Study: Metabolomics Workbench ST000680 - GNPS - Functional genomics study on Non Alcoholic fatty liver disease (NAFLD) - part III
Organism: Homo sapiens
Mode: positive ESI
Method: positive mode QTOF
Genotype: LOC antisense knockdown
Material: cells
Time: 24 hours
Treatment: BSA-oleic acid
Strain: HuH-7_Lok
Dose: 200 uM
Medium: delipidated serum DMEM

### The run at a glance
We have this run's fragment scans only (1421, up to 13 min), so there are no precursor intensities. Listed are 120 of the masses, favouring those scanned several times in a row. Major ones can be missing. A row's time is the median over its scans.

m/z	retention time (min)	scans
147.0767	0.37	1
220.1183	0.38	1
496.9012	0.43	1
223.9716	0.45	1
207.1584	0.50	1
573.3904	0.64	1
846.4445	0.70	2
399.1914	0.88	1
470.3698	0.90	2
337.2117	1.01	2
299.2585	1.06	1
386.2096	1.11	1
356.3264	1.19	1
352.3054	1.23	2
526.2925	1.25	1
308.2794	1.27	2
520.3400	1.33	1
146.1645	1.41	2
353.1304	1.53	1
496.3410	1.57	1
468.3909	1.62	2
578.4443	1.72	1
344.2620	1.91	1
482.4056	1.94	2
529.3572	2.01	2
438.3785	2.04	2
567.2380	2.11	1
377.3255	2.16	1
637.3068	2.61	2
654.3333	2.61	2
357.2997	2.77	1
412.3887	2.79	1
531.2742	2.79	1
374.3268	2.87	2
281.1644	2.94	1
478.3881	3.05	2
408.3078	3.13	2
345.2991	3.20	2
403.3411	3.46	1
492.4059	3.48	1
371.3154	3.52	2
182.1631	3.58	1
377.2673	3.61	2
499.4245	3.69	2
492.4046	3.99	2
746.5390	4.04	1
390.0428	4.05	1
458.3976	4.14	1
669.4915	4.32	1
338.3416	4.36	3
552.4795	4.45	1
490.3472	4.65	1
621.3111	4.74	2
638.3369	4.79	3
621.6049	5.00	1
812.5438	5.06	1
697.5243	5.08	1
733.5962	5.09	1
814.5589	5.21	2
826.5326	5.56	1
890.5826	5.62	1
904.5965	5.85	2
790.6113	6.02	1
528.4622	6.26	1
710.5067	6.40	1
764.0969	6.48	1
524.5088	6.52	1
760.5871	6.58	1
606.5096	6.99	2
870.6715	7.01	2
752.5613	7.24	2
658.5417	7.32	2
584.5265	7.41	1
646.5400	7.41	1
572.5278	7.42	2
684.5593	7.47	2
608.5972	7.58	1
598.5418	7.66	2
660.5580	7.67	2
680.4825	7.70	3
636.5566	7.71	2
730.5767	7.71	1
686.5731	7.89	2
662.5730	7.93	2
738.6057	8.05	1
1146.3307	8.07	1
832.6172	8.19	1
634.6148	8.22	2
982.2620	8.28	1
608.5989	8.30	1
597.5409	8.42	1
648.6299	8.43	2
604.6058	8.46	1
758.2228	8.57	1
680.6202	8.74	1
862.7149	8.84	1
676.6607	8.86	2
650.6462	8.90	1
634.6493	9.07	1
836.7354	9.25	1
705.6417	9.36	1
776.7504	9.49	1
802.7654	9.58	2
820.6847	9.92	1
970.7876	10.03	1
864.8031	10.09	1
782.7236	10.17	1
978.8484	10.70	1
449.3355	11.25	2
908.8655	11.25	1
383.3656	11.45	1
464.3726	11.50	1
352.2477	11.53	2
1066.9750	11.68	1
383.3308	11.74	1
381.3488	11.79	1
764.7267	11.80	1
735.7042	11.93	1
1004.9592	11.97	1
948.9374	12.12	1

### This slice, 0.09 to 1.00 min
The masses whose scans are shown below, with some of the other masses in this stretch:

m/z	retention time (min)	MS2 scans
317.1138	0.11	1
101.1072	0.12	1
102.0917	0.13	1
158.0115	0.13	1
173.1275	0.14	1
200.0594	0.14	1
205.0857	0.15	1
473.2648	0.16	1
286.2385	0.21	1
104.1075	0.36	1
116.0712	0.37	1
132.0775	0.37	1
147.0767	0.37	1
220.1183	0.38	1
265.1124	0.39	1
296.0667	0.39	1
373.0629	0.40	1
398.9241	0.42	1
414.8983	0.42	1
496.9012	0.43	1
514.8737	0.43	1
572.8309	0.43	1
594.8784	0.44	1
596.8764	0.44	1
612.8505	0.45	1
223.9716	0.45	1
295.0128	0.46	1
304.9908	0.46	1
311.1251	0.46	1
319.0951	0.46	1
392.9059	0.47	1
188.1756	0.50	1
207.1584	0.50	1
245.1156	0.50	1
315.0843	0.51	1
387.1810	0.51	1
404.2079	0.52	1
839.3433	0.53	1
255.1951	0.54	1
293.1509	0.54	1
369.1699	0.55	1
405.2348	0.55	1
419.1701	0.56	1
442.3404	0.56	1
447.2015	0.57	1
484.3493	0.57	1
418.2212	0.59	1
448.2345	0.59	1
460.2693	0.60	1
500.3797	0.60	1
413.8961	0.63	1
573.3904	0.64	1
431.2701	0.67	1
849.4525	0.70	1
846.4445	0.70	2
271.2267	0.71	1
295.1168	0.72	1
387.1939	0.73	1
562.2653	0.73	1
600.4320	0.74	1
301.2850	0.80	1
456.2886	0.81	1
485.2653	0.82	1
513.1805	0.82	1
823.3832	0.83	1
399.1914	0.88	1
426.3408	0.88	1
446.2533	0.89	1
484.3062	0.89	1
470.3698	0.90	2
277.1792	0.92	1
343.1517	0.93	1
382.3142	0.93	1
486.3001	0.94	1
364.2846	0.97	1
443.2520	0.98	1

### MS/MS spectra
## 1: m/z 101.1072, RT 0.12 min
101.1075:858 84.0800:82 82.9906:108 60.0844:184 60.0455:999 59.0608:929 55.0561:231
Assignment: Ion C5H13N2+, likely [M+H]+ of C5H12N2; structure open.

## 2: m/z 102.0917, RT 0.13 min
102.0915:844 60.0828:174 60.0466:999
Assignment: Tentative composition C5H12NO+.

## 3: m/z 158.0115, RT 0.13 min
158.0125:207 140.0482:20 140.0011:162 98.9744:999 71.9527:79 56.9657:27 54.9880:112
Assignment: Reads as inorganic or metal-containing ion.

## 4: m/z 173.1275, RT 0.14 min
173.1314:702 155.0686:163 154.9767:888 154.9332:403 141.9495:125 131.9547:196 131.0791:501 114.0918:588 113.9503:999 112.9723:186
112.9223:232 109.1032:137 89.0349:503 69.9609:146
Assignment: Precursor loses C3H6 to 131.0791. Small ions: 114.0918 C6H12NO+.

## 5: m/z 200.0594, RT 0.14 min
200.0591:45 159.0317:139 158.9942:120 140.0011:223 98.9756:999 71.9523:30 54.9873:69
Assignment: Probably not a sample metabolite as such: calcium adduct ion, CaC7H14NO3+.

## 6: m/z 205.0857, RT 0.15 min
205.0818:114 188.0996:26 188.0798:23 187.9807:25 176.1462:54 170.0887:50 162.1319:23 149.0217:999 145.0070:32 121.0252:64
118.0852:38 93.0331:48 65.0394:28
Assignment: The ion is C12H13O3+. A better scan would help confirm this. Much of the strong signal is not assigned to this ion.

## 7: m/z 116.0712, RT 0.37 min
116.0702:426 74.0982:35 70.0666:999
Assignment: The ion is C5H10NO2+. A better scan would help confirm this.

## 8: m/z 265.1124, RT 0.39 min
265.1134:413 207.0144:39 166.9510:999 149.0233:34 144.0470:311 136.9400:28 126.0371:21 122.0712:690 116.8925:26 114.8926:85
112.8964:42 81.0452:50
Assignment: The ion is C12H17N4OS+. Class: Diazines.
Peak assignments:
- 81.0452 = C4H5N2+
- 122.0712 = C6H8N3+
- 144.0470 = C6H10NOS+
- 265.1134 = precursor

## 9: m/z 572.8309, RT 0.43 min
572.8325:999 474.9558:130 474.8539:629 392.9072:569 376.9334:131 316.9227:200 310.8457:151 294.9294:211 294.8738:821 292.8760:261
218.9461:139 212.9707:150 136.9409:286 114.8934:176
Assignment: Reads as inorganic or metal-containing ion.

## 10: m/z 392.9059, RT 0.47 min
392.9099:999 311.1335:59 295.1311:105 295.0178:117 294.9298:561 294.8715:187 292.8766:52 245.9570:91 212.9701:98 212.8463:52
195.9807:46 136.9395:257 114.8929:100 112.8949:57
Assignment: Reads as inorganic or metal-containing ion.

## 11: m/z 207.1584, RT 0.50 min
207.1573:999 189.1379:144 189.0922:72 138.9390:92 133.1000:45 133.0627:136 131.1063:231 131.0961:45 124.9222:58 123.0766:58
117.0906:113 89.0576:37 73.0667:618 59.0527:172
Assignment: Tentative composition C10H23O4+. This spectrum alone may not be enough to confirm it.

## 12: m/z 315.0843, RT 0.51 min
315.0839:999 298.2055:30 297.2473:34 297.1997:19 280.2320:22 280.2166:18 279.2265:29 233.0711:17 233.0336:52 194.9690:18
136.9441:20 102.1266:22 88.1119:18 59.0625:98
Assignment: Small ions: 102.1266 C6H16N+, 88.1119 C5H14N+.

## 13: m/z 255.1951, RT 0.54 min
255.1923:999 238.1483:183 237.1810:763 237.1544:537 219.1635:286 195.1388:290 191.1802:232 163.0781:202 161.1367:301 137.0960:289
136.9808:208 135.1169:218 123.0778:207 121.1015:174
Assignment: Small ions: 135.1169 C10H15+, 121.1015 C9H13+.

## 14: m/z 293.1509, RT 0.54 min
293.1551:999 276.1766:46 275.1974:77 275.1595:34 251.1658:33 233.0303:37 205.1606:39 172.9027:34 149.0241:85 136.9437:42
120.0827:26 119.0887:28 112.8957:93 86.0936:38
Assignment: Not annotated.

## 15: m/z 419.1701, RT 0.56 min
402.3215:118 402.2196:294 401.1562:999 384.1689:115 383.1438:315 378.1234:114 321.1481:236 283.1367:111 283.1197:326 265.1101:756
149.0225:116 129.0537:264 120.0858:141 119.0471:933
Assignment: Tentative composition C22H27O8+.

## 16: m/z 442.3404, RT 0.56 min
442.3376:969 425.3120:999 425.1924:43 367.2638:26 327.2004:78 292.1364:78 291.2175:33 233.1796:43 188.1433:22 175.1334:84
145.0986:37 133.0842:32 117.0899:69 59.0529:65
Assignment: Precursor loses NH3 to 425.3120.

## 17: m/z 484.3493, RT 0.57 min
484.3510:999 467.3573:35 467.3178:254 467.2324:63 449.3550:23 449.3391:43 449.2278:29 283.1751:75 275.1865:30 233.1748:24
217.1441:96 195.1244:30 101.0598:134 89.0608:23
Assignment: Candidate ion formulas, none certain: C23H50NO9+, score 0.22.

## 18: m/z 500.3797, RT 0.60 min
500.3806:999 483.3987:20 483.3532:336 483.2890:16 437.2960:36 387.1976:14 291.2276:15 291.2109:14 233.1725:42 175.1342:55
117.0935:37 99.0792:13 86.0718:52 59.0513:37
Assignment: [M+NH4]+ of C24H50O9; a weak lead is PPG (8), CC(O)COC(C)COC(C)COC(C)COC(C)COC(C)COC(C)COC(C)CO or something close to it. Class: Organooxygen compounds.
Candidates for C24H50O9 [M+NH4]+, with the chance of each:
- PPG (8), CC(O)COC(C)COC(C)COC(C)COC(C)COC(C)COC(C)COC(C)CO 19%
- CC(O)COC(C)COC(C)COC(C)COCC(C)OCC(C)OCC(C)OCC(C)O 7%
- OCCCOCCCOCCCOCCCOCCCOCCCOCCCOCCCO 6%
- not listed 68%
Peak assignments:
- 175.1342 = C12H17N+•
- 483.3532 = C24H51O9+
- 500.3806 = precursor

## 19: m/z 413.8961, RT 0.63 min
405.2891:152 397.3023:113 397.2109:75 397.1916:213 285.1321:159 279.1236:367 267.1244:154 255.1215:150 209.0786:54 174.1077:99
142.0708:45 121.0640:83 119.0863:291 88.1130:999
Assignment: Small ions: 119.0863 C9H11+, 88.1130 C5H14N+.

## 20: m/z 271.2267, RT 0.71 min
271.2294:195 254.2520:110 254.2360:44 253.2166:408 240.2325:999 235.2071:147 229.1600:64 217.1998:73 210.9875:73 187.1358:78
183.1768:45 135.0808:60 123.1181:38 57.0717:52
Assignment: Ion C16H31O3+, likely [M+H]+ of C16H30O3; structure open.

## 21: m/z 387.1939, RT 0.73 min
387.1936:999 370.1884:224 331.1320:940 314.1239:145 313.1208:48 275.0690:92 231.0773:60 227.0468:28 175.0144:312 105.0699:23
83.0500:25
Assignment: Tentative composition C21H27N2O5+. A better scan would help confirm this.

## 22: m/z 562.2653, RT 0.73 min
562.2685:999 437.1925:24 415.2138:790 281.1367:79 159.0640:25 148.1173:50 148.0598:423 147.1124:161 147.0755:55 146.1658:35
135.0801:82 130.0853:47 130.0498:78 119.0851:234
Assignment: Small ions: 147.1124 C6H15N2O2+, 147.0755 C5H11N2O3+, 130.0498 C5H8NO3+, 119.0851 C9H11+.

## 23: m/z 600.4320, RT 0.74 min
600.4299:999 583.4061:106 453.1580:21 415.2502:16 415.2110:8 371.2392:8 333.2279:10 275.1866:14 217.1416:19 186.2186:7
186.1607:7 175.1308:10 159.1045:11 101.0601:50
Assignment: Precursor loses NH3 to 583.4061. Small ions: 101.0601 C5H9O2+.

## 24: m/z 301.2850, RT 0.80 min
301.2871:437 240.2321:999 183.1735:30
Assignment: [M+H]+ of C17H36N2O2; probably lauramidopropyl dimethylamine oxide, CCCCCCCCCCCC(=O)NCCC[N+](C)(C)[O-] or a near isomer. Class: Fatty Acyls.
Peak assignments:
- 240.2321 = C15H30NO+
- 301.2871 = precursor

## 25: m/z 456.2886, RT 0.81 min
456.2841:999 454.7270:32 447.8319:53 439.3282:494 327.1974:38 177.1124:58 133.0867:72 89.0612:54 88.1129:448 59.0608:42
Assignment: Small ions: 133.0867 C6H13O3+, 88.1129 C5H14N+, 59.0608 C2H7N2+.

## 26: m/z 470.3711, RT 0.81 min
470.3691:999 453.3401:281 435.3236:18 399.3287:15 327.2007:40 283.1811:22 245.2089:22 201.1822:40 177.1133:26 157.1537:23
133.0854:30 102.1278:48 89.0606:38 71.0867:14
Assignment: Tentative composition C23H52NO8+.
Candidates for C23H48O8 [M+NH4]+, with the chance of each:
- CCCCCCCCCOCCOCCOCCOCCOCCOCCOCCO 38%
- not listed 62%
Peak assignments:
- 89.0606 = C4H9O2+
- 133.0854 = C6H13O3+
- 327.2007 = C14H31O8+
- 453.3401 = C23H49O8+
- 470.3691 = precursor

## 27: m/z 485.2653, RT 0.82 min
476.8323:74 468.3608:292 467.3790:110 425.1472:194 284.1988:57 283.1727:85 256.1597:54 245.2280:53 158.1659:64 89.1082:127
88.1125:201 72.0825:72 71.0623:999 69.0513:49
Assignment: Small ions: 158.1659 C8H20N3+, 89.1082 C4H13N2+, 88.1125 C5H14N+.

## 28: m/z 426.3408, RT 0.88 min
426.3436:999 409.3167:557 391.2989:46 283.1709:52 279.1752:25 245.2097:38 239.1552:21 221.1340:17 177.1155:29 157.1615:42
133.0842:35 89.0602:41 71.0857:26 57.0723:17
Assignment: Tentative composition C21H48NO7+. A better scan would help confirm this.
Candidates for C21H44O7 [M+NH4]+, with the chance of each:
- CCCCCCCCCOCCOCCOCCOCCOCCOCCO 37%
- not listed 63%
Peak assignments:
- 71.0857 = C5H11+
- 89.0602 = C4H9O2+
- 409.3167 = C21H45O7+
- 426.3436 = precursor

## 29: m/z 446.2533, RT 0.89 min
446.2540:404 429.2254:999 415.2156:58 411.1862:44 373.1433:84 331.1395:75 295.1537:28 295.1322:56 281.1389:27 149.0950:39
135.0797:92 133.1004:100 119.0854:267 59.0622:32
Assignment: Precursor loses NH3 to 429.2254. Small ions: 133.1004 C10H13+, 119.0854 C9H11+.

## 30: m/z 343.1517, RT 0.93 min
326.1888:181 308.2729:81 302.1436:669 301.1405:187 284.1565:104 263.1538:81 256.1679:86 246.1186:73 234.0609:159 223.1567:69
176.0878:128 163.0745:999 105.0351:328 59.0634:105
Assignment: Tentative composition C18H24NaO5+.

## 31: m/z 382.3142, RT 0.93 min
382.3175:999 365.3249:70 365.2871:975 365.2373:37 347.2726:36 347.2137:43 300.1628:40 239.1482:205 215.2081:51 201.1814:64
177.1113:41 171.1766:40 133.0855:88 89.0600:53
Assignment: Tentative composition C19H44NO6+. A better scan would help confirm this.
Candidates for C19H40O6 [M+NH4]+, with the chance of each:
- CC(C)CCCCCCOCCOCCOCCOCCOCCO 6%
- 3,6,9,12,15-Pentaoxatetracosan-1-ol, CCCCCCCCCOCCOCCOCCOCCOCCO 4%
- CCC(C)CCCCCOCCOCCOCCOCCOCCO 4%
- not listed 86%
Peak assignments:
- 89.0600 = C4H9O2+
- 133.0855 = C6H13O3+
- 177.1113 = C8H17O4+
- 239.1482 = C10H23O6+
- 365.2871 = C19H41O6+
- 382.3175 = precursor

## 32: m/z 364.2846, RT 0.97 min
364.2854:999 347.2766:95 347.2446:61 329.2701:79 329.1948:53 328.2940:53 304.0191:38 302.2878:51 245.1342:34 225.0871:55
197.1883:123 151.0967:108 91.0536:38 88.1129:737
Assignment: Tentative composition C22H38NO3+.
Peak assignments:
- 88.1129 = C5H14N+
- 91.0536 = C7H7+
- 329.2701 = C22H35NO+•
- 364.2854 = precursor

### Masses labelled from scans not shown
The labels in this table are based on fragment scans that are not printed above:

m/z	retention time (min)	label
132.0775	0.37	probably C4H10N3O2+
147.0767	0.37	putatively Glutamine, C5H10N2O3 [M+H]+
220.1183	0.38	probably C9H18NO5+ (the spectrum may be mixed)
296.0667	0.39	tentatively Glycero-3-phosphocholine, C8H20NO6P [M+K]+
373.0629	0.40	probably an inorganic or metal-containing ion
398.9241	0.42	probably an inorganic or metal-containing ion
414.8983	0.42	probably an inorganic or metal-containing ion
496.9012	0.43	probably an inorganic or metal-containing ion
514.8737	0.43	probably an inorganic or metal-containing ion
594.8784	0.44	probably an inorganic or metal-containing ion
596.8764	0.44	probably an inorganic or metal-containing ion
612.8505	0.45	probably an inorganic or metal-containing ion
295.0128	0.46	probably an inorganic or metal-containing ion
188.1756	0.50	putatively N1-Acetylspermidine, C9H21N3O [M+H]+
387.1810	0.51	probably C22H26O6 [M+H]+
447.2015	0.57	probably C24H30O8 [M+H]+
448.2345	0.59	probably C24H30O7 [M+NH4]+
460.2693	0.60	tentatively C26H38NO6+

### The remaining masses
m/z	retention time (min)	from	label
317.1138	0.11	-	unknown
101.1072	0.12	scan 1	probably C5H12N2 [M+H]+
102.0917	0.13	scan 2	tentatively C5H12NO+
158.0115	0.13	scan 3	probably an inorganic or metal-containing ion
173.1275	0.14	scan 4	unknown
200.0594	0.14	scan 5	probably a calcium adduct ion
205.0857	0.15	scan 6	probably C12H13O3+ (the spectrum may be mixed)
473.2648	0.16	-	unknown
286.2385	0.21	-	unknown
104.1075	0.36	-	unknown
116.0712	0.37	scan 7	probably C5H10NO2+
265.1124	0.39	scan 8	C12H17N4OS+
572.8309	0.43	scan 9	probably an inorganic or metal-containing ion
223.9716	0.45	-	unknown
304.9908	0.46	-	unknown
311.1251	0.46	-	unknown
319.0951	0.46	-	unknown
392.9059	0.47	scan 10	probably an inorganic or metal-containing ion
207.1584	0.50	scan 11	tentatively C10H23O4+
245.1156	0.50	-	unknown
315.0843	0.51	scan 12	unknown
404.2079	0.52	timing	probably [M+NH4]+ of the molecule that gives 387.1810 (C22H26O6)
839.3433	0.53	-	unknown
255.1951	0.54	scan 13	unknown
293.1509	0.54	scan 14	unknown
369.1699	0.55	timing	probably [M+H-H2O]+ of the molecule that gives 387.1810 (C22H26O6)
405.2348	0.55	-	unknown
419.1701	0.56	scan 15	tentatively C22H27O8+
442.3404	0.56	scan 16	unknown
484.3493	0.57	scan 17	unknown
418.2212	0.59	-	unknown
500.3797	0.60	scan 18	tentatively PPG (8) or an isomer, C24H50O9 [M+NH4]+, usually a lab contaminant
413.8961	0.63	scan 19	unknown
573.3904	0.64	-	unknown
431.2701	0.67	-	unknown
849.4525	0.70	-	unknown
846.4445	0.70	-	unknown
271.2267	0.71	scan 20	probably C16H30O3 [M+H]+
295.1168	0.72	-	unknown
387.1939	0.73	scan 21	tentatively C21H27N2O5+
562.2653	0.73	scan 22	unknown
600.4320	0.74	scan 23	unknown
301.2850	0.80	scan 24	likely lauramidopropyl dimethylamine oxide or an isomer, C17H36N2O2 [M+H]+, usually a lab contaminant
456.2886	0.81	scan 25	unknown
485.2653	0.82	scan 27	unknown
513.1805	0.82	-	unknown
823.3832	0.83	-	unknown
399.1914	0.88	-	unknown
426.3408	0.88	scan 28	tentatively C21H48NO7+
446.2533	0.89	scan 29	unknown
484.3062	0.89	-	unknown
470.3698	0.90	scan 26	tentatively C23H52NO8+
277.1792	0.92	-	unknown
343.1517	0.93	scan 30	tentatively C18H24NaO5+
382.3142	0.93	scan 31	tentatively C19H44NO6+
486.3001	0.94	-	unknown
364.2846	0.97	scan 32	tentatively C22H38NO3+
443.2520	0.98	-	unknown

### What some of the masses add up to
- At 0.51 min, 3 masses probably come from one molecule, C22H26O6: 387.1810 [M+H]+, 404.2079 [M+NH4]+ and 369.1699 [M+H-H2O]+.